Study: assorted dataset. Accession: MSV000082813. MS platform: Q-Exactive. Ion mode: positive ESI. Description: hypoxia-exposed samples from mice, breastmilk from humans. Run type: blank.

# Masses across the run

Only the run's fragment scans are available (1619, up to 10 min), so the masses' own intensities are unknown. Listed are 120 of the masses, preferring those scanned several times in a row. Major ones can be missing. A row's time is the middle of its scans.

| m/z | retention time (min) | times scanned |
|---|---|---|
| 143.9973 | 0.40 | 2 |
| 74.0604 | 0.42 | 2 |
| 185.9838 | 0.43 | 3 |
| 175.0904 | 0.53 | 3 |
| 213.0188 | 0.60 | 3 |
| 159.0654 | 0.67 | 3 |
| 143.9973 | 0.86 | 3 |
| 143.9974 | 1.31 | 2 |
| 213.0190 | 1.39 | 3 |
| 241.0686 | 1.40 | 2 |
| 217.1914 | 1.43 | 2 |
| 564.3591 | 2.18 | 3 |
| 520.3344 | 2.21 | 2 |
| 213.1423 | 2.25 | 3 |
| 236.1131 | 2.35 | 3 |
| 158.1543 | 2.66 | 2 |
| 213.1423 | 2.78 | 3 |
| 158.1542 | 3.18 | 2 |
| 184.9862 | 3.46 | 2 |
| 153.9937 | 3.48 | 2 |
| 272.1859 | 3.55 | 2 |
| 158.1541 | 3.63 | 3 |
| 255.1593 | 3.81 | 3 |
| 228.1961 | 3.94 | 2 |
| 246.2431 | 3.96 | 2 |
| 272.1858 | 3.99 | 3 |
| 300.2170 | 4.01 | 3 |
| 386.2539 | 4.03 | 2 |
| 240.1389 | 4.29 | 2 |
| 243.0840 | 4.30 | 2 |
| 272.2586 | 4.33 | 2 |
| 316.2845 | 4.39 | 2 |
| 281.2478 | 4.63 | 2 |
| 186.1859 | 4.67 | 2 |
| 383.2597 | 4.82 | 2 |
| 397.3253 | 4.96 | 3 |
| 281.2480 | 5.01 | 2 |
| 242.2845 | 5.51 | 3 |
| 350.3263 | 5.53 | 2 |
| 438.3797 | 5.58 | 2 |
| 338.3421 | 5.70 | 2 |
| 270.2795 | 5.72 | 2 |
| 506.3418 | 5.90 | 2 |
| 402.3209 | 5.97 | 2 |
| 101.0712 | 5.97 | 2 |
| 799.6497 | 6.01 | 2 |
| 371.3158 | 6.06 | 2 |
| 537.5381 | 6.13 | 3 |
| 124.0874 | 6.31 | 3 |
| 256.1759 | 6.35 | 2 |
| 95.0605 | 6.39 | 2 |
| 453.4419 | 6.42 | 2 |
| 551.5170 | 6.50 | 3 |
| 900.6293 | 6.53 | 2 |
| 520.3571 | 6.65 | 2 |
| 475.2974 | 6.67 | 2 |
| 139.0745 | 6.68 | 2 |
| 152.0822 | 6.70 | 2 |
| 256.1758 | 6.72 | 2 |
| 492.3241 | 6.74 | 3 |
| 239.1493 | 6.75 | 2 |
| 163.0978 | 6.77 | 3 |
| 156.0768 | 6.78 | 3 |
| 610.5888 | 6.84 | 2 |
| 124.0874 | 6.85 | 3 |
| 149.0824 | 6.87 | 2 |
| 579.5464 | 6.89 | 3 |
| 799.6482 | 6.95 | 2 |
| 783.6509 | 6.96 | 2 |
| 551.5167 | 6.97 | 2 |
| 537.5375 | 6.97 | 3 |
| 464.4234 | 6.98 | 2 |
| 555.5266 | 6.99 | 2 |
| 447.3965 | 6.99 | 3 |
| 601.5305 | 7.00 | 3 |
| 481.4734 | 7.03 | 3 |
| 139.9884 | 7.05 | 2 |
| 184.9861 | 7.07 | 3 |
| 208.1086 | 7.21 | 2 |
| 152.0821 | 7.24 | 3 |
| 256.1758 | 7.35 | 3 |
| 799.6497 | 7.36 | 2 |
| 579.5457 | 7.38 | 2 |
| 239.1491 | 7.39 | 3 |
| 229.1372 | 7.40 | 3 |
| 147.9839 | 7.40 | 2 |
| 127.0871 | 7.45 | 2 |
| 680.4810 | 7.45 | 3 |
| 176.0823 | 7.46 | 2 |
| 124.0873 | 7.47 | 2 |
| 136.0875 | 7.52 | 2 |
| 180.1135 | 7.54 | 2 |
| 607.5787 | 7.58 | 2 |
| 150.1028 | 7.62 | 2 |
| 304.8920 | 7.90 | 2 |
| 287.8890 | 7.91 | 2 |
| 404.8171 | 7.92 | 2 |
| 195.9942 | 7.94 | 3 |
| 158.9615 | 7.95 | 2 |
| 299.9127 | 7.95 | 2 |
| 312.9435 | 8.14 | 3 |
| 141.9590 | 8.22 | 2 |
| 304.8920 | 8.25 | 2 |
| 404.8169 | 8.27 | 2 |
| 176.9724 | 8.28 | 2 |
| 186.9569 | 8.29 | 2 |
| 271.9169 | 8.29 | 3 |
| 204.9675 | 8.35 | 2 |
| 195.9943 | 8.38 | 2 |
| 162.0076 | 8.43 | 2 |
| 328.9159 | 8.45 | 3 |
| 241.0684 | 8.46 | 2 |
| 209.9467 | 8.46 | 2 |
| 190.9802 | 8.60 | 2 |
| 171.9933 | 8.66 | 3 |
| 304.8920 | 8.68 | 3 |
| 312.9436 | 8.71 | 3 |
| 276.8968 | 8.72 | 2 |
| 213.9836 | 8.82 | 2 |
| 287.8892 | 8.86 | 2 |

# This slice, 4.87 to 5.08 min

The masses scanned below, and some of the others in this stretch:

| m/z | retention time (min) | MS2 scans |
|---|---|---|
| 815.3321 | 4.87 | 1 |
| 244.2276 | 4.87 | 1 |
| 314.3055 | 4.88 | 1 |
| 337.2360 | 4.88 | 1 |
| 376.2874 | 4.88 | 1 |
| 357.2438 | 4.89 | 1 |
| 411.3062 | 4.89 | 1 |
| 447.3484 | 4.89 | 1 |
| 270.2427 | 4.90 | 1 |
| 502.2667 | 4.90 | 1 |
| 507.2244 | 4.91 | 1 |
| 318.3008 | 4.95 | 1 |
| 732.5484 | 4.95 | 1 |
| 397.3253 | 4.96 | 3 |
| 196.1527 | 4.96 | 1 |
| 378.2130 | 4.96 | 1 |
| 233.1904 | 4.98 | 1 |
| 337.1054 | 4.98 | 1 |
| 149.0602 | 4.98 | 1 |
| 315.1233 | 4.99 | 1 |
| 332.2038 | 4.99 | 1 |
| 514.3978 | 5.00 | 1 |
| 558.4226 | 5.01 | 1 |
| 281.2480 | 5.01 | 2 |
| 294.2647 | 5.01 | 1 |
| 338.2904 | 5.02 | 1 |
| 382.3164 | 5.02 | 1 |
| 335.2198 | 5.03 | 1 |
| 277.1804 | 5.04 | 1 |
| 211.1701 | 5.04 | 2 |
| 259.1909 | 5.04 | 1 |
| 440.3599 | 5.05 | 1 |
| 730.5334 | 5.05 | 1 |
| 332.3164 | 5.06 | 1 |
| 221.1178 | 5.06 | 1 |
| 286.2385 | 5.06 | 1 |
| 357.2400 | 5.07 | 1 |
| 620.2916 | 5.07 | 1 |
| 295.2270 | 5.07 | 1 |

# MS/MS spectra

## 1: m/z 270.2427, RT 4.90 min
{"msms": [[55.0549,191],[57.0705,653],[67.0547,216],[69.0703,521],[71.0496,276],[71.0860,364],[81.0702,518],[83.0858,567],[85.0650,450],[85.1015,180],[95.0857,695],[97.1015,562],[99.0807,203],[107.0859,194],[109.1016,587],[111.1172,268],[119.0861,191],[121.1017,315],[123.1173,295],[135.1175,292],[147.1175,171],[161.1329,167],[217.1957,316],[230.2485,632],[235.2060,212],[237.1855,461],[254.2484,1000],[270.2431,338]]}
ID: Ion formula probably C16H32NO2+. Confidence 0.85.
Fragment ions:
  m/z 55.0549 C4H7+
  m/z 57.0705 C4H9+
  m/z 67.0547 C5H7+
  m/z 69.0703 C5H9+
  m/z 71.0496 C4H7O+
  m/z 71.0860 C5H11+
  m/z 81.0702 C6H9+
  m/z 83.0858 C6H11+
  m/z 85.0650 C5H9O+
  m/z 85.1015 C6H13+
  m/z 95.0857 C7H11+
  m/z 97.1015 C7H13+
  m/z 99.0807 C6H11O+
  m/z 107.0859 C8H11+
  m/z 109.1016 C8H13+
  m/z 111.1172 C8H15+
  m/z 119.0861 C9H11+
  m/z 121.1017 C9H13+
  m/z 123.1173 C9H15+
  m/z 135.1175 C10H15+
  m/z 147.1175 C11H15+
  m/z 217.1957 C16H25+ (loss of 2 H2O + NH3)
  m/z 235.2060 C16H27O+ (loss of H2O + NH3)
  m/z 270.2431 C16H32NO2+ precursor

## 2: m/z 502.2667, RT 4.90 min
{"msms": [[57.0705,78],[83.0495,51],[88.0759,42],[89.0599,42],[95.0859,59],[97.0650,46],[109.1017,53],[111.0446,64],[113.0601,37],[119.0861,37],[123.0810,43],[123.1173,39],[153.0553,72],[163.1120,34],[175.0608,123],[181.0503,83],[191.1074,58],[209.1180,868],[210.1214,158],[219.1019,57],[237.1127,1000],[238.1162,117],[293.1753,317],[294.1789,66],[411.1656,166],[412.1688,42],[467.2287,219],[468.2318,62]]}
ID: Ion formula probably C24H40NO10+. Confidence 0.51.
Fragment ions:
  m/z 57.0705 C4H9+
  m/z 83.0495 C5H7O+
  m/z 88.0759 C4H10NO+
  m/z 89.0599 C4H9O2+
  m/z 95.0859 C7H11+
  m/z 97.0650 C6H9O+
  m/z 109.1017 C8H13+
  m/z 111.0446 C6H7O2+
  m/z 123.0810 C8H11O+
  m/z 153.0553 C8H9O3+
  m/z 175.0608 C7H11O5+
  m/z 181.0503 C9H9O4+
  m/z 191.1074 C12H15O2+
  m/z 209.1180 C12H17O3+
  m/z 219.1019 C13H15O3+
  m/z 237.1127 C13H17O4+
  m/z 293.1753 C17H25O4+
  m/z 467.2287 C24H35O9+ (loss of H2O + NH3)

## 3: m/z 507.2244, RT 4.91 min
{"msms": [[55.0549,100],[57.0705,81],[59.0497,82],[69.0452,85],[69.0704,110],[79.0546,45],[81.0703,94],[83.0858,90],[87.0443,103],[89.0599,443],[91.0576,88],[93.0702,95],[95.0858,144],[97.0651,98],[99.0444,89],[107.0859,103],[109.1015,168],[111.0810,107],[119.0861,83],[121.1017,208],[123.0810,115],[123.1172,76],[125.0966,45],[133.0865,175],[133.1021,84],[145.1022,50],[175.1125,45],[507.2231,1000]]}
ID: Candidate ion formulas, none certain: C26H35O10+, score 0.69. If right, neutral C26H34O10, [M+H]+. If C26H35O10+: fragments: 175.1125 C12H15O+, 145.1022 C11H13+, 133.1021 C10H13+, 133.0865 C6H13O3+, 125.0966 C8H13O+, 123.1172 C9H15+, 123.0810 C8H11O+, 121.1017 C9H13+, 119.0861 C9H11+, 111.0810 C7H11O+, 109.1015 C8H13+, 107.0859 C8H11+, 99.0444 C5H7O2+, 97.0651 C6H9O+, 95.0858 C7H11+, 93.0702 C7H9+, 89.0599 C4H9O2+, 87.0443 C4H7O2+, 83.0858 C6H11+, 81.0703 C6H9+, 79.0546 C6H7+, 69.0704 C5H9+, 59.0497 C3H7O+, 57.0705 C4H9+, 55.0549 C4H7+. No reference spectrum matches.

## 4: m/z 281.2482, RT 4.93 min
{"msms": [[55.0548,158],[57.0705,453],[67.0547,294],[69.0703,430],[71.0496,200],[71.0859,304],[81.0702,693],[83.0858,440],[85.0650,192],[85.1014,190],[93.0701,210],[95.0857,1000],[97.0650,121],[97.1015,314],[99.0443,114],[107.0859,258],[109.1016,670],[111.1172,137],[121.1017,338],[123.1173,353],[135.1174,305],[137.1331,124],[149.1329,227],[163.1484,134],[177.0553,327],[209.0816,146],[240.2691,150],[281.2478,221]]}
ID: Ion formula C18H33O2+; adduct and structure open. Confidence 1.00.
Fragment ions:
  m/z 55.0548 C4H7+
  m/z 57.0705 C4H9+
  m/z 67.0547 C5H7+
  m/z 69.0703 C5H9+
  m/z 71.0496 C4H7O+
  m/z 71.0859 C5H11+
  m/z 81.0702 C6H9+
  m/z 83.0858 C6H11+
  m/z 85.0650 C5H9O+
  m/z 85.1014 C6H13+
  m/z 93.0701 C7H9+
  m/z 95.0857 C7H11+
  m/z 97.0650 C6H9O+
  m/z 97.1015 C7H13+
  m/z 99.0443 C5H7O2+
  m/z 107.0859 C8H11+
  m/z 109.1016 C8H13+
  m/z 111.1172 C8H15+
  m/z 121.1017 C9H13+
  m/z 123.1173 C9H15+
  m/z 135.1174 C10H15+
  m/z 137.1331 C10H17+
  m/z 149.1329 C11H17+
  m/z 163.1484 C12H19+
  m/z 281.2478 C18H33O2+ precursor

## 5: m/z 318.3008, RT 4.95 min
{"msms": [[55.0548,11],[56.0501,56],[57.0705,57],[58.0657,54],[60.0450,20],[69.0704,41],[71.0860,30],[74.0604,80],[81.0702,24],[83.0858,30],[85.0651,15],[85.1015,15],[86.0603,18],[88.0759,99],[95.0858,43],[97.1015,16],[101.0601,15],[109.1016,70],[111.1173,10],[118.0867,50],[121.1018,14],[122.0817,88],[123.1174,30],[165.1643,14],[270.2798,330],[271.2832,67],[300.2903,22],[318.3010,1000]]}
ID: Tentatively N,N-bis(2-hydroxyethyl)tetradecan-1-amine oxide, CCCCCCCCCCCCCC[N+]([O-])(CCO)CCO or a related isomer (C18H39NO3, [M+H]+). Confidence 0.65.
Fragment ions:
  m/z 56.0501 C3H6N+
  m/z 57.0705 C4H9+
  m/z 58.0657 C3H8N+
  m/z 60.0450 C2H6NO+
  m/z 69.0704 C5H9+
  m/z 71.0860 C5H11+
  m/z 74.0604 C3H8NO+
  m/z 81.0702 C6H9+
  m/z 83.0858 C6H11+
  m/z 85.0651 C5H9O+
  m/z 85.1015 C6H13+
  m/z 86.0603 C4H8NO+
  m/z 88.0759 C4H10NO+
  m/z 95.0858 C7H11+
  m/z 97.1015 C7H13+
  m/z 101.0601 C5H9O2+
  m/z 109.1016 C8H13+
  m/z 118.0867 C5H12NO2+
  m/z 121.1018 C9H13+
  m/z 122.0817 C4H12NO3+
  m/z 123.1174 C9H15+
  m/z 165.1643 C12H21+
  m/z 270.2798 C17H36NO+ (loss of CH4O2)
  m/z 300.2903 C18H38NO2+ (loss of H2O)
  m/z 318.3010 C18H40NO3+ precursor

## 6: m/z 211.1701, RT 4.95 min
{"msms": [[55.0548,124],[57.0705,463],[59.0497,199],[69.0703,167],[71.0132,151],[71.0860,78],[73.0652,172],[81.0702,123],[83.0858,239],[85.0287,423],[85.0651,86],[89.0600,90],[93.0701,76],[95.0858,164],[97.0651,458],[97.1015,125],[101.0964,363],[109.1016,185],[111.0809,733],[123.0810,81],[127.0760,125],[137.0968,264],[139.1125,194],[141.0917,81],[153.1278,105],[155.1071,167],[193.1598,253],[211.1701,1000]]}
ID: Ion formula C13H23O2+; adduct and structure open. Confidence 1.00.
Fragment ions:
  m/z 55.0548 C4H7+
  m/z 57.0705 C4H9+
  m/z 59.0497 C3H7O+
  m/z 69.0703 C5H9+
  m/z 71.0132 C3H3O2+
  m/z 71.0860 C5H11+
  m/z 73.0652 C4H9O+
  m/z 81.0702 C6H9+
  m/z 83.0858 C6H11+
  m/z 85.0287 C4H5O2+
  m/z 85.0651 C5H9O+
  m/z 93.0701 C7H9+
  m/z 95.0858 C7H11+
  m/z 97.0651 C6H9O+
  m/z 97.1015 C7H13+
  m/z 101.0964 C6H13O+
  m/z 109.1016 C8H13+
  m/z 111.0809 C7H11O+
  m/z 123.0810 C8H11O+ (loss of C5H12O)
  m/z 127.0760 C7H11O2+ (loss of C6H12)
  m/z 137.0968 C9H13O+ (loss of C4H10O)
  m/z 139.1125 C9H15O+ (loss of C4H8O)
  m/z 141.0917 C8H13O2+ (loss of C5H10)
  m/z 153.1278 C10H17O+ (loss of C3H6O)
  m/z 155.1071 C9H15O2+ (loss of C4H8)
  m/z 193.1598 C13H21O+ (loss of H2O)
  m/z 211.1701 C13H23O2+ precursor

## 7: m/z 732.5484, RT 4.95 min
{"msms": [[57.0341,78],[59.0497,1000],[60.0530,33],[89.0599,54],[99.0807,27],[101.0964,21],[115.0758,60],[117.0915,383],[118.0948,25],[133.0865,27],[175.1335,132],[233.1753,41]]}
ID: C36H74O13, seen as [M+NH4]+; assigned to PPG (12), CC(O)COC(C)COC(C)COC(C)COC(C)COC(C)COC(C)COC(C)COC(C)COC(C)COC(C)COC(C)CO. Confidence 0.95. Likely class: Organooxygen compounds.
Fragment ions:
  m/z 57.0341 C3H5O+
  m/z 59.0497 C3H7O+
  m/z 89.0599 C4H9O2+ from *COC(C)CO
  m/z 115.0758 C6H11O2+
  m/z 117.0915 C6H13O2+
  m/z 175.1335 C9H19O3+
  m/z 233.1753 C12H25O4+
Ranked candidates for C36H74O13 [M+NH4]+:
  PPG (12), CC(O)COC(C)COC(C)COC(C)COC(C)COC(C)COC(C)COC(C)COC(C)COC(C)COC(C)COC(C)CO (0.95)
  something else (0.05)

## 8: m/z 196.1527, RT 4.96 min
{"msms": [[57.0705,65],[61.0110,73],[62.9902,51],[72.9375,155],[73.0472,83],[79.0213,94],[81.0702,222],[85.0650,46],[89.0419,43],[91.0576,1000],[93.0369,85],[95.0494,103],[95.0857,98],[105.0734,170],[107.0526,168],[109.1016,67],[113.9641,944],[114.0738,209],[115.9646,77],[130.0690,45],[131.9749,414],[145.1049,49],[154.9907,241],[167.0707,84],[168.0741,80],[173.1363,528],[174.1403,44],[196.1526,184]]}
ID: Formula: undetermined. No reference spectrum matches.

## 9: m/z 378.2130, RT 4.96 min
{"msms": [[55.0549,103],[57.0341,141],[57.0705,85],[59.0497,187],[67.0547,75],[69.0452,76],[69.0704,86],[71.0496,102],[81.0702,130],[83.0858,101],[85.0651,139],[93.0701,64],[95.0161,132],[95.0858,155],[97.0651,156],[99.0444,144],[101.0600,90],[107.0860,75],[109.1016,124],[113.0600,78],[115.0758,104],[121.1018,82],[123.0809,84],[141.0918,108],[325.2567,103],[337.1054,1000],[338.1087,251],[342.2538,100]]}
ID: Small ions: 141.0918 C8H13O2+, 123.0809 C8H11O+, 121.1018 C9H13+, 115.0758 C6H11O2+, 109.1016 C8H13+, 107.0860 C8H11+, 95.0858 C7H11+, 93.0701 C7H9+, 83.0858 C6H11+, 81.0702 C6H9+, 71.0496 C4H7O+, 69.0704 C5H9+, 69.0452 C3H5N2+, 67.0547 C5H7+, 59.0497 C3H7O+, 57.0705 C4H9+, 57.0341 C3H5O+, 55.0549 C4H7+. Formula: undetermined. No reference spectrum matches.

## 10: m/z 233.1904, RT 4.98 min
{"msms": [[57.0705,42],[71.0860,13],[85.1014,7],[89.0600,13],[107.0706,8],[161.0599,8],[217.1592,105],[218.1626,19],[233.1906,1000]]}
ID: Ion formula C16H25O+; adduct and structure open. Confidence 0.93.
Fragment ions:
  m/z 57.0705 C4H9+
  m/z 71.0860 C5H11+
  m/z 85.1014 C6H13+
  m/z 217.1592 C15H21O+ (loss of CH4)
  m/z 233.1906 C16H25O+ precursor

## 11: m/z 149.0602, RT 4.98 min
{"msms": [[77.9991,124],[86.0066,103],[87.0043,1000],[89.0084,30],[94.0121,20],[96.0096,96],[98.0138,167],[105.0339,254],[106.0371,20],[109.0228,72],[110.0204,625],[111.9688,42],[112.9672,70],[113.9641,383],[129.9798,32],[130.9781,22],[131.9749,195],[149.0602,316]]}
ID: Ion formula probably C9H9O2+. Some main peaks are unassigned, so the spectrum may be mixed.

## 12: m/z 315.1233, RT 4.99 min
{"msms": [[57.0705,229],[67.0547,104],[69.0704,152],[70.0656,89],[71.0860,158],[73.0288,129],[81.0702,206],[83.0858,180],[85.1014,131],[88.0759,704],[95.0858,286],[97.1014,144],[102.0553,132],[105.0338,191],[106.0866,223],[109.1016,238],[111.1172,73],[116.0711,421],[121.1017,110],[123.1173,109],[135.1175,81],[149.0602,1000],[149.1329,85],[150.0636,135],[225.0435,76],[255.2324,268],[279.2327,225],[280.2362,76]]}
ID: Ion formula probably C18H19O5+. Confidence 0.51.
Fragment ions:
  m/z 57.0705 C4H9+
  m/z 67.0547 C5H7+
  m/z 69.0704 C5H9+
  m/z 71.0860 C5H11+
  m/z 73.0288 C3H5O2+
  m/z 81.0702 C6H9+
  m/z 83.0858 C6H11+
  m/z 85.1014 C6H13+
  m/z 95.0858 C7H11+
  m/z 97.1014 C7H13+
  m/z 105.0338 C7H5O+
  m/z 109.1016 C8H13+
  m/z 121.1017 C9H13+
  m/z 135.1175 C10H15+
  m/z 149.0602 C9H9O2+
Ranked candidates for C18H18O5 [M+H]+:
  Diethylene glycol dibenzoate, O=C(OCCOCCOC(=O)c1ccccc1)c1ccccc1 (0.43)
  something else (0.57)

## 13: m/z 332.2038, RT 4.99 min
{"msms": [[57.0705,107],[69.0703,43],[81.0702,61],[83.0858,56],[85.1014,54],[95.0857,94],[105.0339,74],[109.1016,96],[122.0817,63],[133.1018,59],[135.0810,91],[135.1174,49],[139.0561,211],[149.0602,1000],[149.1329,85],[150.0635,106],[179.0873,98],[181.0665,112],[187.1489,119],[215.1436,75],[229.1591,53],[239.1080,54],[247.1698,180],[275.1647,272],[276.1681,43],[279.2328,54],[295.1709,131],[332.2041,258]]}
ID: Small ions: 149.1329 C11H17+, 135.0810 C9H11O+, 133.1018 C10H13+, 122.0817 C4H12NO3+, 109.1016 C8H13+, 95.0857 C7H11+, 85.1014 C6H13+, 83.0858 C6H11+, 81.0702 C6H9+, 57.0705 C4H9+. Formula: undetermined. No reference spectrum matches.

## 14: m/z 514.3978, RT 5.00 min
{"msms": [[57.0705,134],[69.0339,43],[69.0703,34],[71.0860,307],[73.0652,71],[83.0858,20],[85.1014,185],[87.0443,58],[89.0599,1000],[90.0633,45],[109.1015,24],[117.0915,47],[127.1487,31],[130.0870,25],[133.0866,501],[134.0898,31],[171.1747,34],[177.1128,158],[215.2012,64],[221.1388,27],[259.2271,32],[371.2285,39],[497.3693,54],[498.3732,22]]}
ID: C25H56NO9+; most likely C25H52O9 as [M+NH4]+. No structure assigned. Confidence 0.95. Likely class: Organooxygen compounds.
Fragment ions:
  m/z 57.0705 C4H9+
  m/z 69.0339 C4H5O+
  m/z 71.0860 C5H11+
  m/z 73.0652 C4H9O+
  m/z 85.1014 C6H13+
  m/z 87.0443 C4H7O2+
  m/z 89.0599 C4H9O2+
  m/z 117.0915 C6H13O2+
  m/z 133.0866 C6H13O3+
  m/z 177.1128 C8H17O4+
  m/z 215.2012 C13H27O2+
  m/z 497.3693 C25H53O9+ (loss of NH3)
Ranked candidates for C25H52O9 [M+NH4]+:
  CCCCCCCCCOCCOCCOCCOCCOCCOCCOCCOCCO (0.46)
  CC(C)CCCCCCOCCOCCOCCOCCOCCOCCOCCOCCO (in silico) (0.03)
  something else (0.51)

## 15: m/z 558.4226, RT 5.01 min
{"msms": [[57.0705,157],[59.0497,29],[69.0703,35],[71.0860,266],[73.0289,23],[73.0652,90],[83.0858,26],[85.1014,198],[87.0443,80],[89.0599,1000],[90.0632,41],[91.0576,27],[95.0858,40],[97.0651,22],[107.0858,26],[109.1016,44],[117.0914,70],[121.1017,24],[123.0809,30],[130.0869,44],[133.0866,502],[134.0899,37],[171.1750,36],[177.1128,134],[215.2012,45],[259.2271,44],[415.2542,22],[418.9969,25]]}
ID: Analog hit: Polidocanol | CCCCCCCCCCCCOCCOCCOCCOCCOCCOCCOCCOCCOCCO | [M+NH4]+ | delta -42.0470 | -C3H6. That gives C27H56O10 ([M+NH4]+). Most simply C3H6 fewer (shorter chain), position undetermined. The link is tentative.
Fragment ions:
  m/z 57.0705 C4H9+
  m/z 69.0703 C5H9+
  m/z 71.0860 C5H11+
  m/z 73.0652 C4H9O+
  m/z 83.0858 C6H11+
  m/z 85.1014 C6H13+
  m/z 87.0443 C4H7O2+
  m/z 89.0599 C4H9O2+
  m/z 117.0914 C6H13O2+
  m/z 133.0866 C6H13O3+
  m/z 171.1750 C11H23O+
  m/z 177.1128 C8H17O4+
  m/z 215.2012 C13H27O2+
  m/z 259.2271 C15H31O3+
  m/z 415.2542 C18H39O10+

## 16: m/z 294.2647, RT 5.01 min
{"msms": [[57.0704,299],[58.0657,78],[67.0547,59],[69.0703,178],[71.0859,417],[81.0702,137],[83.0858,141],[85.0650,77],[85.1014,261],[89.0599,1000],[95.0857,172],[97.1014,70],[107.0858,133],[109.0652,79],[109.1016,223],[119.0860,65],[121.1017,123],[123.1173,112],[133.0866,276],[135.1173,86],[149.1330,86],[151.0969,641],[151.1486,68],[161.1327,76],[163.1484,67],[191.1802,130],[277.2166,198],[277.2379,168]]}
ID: C15H36NO4+; most likely C15H32O4 as [M+NH4]+. No structure assigned. Confidence 0.92.
Fragment ions:
  m/z 57.0704 C4H9+
  m/z 67.0547 C5H7+
  m/z 69.0703 C5H9+
  m/z 71.0859 C5H11+
  m/z 81.0702 C6H9+
  m/z 83.0858 C6H11+
  m/z 85.0650 C5H9O+
  m/z 85.1014 C6H13+
  m/z 95.0857 C7H11+
  m/z 97.1014 C7H13+
  m/z 107.0858 C8H11+
  m/z 109.0652 C7H9O+
  m/z 109.1016 C8H13+
  m/z 119.0860 C9H11+
  m/z 121.1017 C9H13+
  m/z 123.1173 C9H15+
  m/z 135.1173 C10H15+
  m/z 149.1330 C11H17+
  m/z 151.0969 C6H15O4+
  m/z 151.1486 C11H19+
  m/z 161.1327 C12H17+
  m/z 163.1484 C12H19+
  m/z 191.1802 C14H23+
  m/z 277.2379 C15H33O4+ (loss of NH3)
Ranked candidates for C15H32O4 [M+NH4]+:
  2-[2-(2-nonoxyethoxy)ethoxy]ethanol, CCCCCCCCCOCCOCCOCCO (0.52)
  2-[2-[2-(7-methyloctoxy)ethoxy]ethoxy]ethanol, CC(C)CCCCCCOCCOCCOCCO (0.03)
  something else (0.45)

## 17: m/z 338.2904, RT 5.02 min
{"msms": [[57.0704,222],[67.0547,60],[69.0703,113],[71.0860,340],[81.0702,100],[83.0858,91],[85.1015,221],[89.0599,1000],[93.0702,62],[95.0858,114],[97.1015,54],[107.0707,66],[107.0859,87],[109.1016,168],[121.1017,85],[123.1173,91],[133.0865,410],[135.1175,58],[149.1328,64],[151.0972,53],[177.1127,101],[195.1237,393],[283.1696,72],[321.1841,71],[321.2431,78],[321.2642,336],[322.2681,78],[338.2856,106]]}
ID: C17H40NO5+; most likely C17H36O5 as [M+NH4]+. No structure assigned. Confidence 0.95. Likely class: Organooxygen compounds.
Fragment ions:
  m/z 57.0704 C4H9+
  m/z 67.0547 C5H7+
  m/z 69.0703 C5H9+
  m/z 71.0860 C5H11+
  m/z 81.0702 C6H9+
  m/z 83.0858 C6H11+
  m/z 85.1015 C6H13+
  m/z 93.0702 C7H9+
  m/z 95.0858 C7H11+
  m/z 97.1015 C7H13+
  m/z 107.0707 C4H11O3+
  m/z 107.0859 C8H11+
  m/z 109.1016 C8H13+
  m/z 121.1017 C9H13+
  m/z 123.1173 C9H15+
  m/z 135.1175 C10H15+
  m/z 149.1328 C11H17+
  m/z 151.0972 C6H15O4+
  m/z 195.1237 C8H19O5+
  m/z 321.2642 C17H37O5+ (loss of NH3)
Ranked candidates for C17H36O5 [M+NH4]+:
  2-[2-[2-(2-nonoxyethoxy)ethoxy]ethoxy]ethanol, CCCCCCCCCOCCOCCOCCOCCO (0.29)
  2-[2-[2-[2-(7-methyloctoxy)ethoxy]ethoxy]ethoxy]ethanol, CC(C)CCCCCCOCCOCCOCCOCCO (0.18)
  2-[2-[2-[2-(6-methyloctoxy)ethoxy]ethoxy]ethoxy]ethanol, CCC(C)CCCCCOCCOCCOCCOCCO (0.09)
  something else (0.44)

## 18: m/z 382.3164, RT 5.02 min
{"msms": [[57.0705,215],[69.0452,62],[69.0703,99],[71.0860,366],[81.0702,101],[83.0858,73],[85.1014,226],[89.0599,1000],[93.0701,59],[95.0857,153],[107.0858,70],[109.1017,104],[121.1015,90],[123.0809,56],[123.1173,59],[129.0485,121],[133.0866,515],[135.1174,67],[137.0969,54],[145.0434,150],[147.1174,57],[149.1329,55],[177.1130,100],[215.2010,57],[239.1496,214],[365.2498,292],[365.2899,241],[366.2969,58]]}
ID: C19H44NO6+; most likely C19H40O6 as [M+NH4]+. No structure assigned. Confidence 0.95.
Fragment ions:
  m/z 57.0705 C4H9+
  m/z 69.0703 C5H9+
  m/z 71.0860 C5H11+
  m/z 81.0702 C6H9+
  m/z 83.0858 C6H11+
  m/z 85.1014 C6H13+
  m/z 89.0599 C4H9O2+
  m/z 93.0701 C7H9+
  m/z 95.0857 C7H11+
  m/z 107.0858 C8H11+
  m/z 109.1017 C8H13+
  m/z 121.1015 C9H13+
  m/z 123.0809 C8H11O+
  m/z 123.1173 C9H15+
  m/z 133.0866 C6H13O3+
  m/z 135.1174 C10H15+
  m/z 137.0969 C9H13O+
  m/z 147.1174 C11H15+
  m/z 149.1329 C11H17+
  m/z 177.1130 C8H17O4+
  m/z 239.1496 C10H23O6+
  m/z 365.2899 C19H41O6+ (loss of NH3)
Ranked candidates for C19H40O6 [M+NH4]+:
  3,6,9,12,15-Pentaoxatetracosan-1-ol, CCCCCCCCCOCCOCCOCCOCCOCCO (0.31)
  CC(C)CCCCCCOCCOCCOCCOCCOCCO (0.06)
  CCC(C)CCCCCOCCOCCOCCOCCOCCO (0.05)
  something else (0.58)

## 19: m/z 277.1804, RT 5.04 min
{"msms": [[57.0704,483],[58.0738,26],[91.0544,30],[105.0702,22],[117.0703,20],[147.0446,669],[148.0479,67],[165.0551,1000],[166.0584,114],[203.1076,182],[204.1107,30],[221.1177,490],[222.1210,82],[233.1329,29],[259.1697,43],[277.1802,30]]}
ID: Ion formula C17H25O3+; adduct and structure open. Confidence 1.00.
Fragment ions:
  m/z 57.0704 C4H9+
  m/z 147.0446 C9H7O2+
  m/z 165.0551 C9H9O3+
  m/z 203.1076 C13H15O2+ (loss of C4H10O)
  m/z 221.1177 C13H17O3+ (loss of C4H8)
  m/z 259.1697 C17H23O2+ (loss of H2O)
  m/z 277.1802 C17H25O3+ precursor

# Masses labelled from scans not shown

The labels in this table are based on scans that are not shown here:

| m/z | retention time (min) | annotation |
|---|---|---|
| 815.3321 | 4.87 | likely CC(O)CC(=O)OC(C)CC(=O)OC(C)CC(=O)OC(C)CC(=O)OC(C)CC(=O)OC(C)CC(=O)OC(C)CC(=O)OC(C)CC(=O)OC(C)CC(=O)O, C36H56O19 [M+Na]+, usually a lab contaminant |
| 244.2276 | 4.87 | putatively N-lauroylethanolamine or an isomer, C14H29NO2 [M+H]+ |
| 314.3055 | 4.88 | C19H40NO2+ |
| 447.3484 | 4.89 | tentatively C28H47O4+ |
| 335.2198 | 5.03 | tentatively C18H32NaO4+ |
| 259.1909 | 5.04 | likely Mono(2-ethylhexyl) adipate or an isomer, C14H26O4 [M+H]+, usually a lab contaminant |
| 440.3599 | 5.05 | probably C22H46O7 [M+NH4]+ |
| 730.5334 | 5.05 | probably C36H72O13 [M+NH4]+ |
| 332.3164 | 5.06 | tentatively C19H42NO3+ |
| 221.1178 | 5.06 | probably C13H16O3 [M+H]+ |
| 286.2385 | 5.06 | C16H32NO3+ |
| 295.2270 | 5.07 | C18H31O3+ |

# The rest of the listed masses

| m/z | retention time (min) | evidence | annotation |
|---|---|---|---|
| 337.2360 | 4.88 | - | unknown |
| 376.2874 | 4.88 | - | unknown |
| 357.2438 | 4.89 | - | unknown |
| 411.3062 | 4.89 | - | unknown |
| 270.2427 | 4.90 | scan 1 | tentatively C16H32NO2+ |
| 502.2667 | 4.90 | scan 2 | tentatively C24H40NO10+ |
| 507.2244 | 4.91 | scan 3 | unknown |
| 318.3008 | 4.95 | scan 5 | tentatively N,N-bis(2-hydroxyethyl)tetradecan-1-amine oxide or an isomer, C18H39NO3 [M+H]+, usually a lab contaminant |
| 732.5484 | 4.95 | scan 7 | PPG (12), C36H74O13 [M+NH4]+, usually a lab contaminant |
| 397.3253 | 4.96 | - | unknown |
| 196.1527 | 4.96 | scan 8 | unknown |
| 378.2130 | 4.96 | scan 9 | unknown |
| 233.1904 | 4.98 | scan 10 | C16H25O+ |
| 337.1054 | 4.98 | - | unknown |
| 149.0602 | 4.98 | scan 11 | tentatively C9H9O2+ (the spectrum may be mixed) |
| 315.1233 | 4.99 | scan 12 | tentatively C18H19O5+ |
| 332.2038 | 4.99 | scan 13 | unknown |
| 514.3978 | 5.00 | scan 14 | probably C25H52O9 [M+NH4]+ |
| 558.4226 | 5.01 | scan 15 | probably C27H56O10 [M+NH4]+ |
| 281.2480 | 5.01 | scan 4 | C18H33O2+ |
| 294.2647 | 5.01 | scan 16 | probably C15H32O4 [M+NH4]+ |
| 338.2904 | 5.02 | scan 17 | probably C17H36O5 [M+NH4]+ |
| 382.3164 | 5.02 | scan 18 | probably C19H40O6 [M+NH4]+ |
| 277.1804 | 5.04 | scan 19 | C17H25O3+ |
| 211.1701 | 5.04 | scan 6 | C13H23O2+ |
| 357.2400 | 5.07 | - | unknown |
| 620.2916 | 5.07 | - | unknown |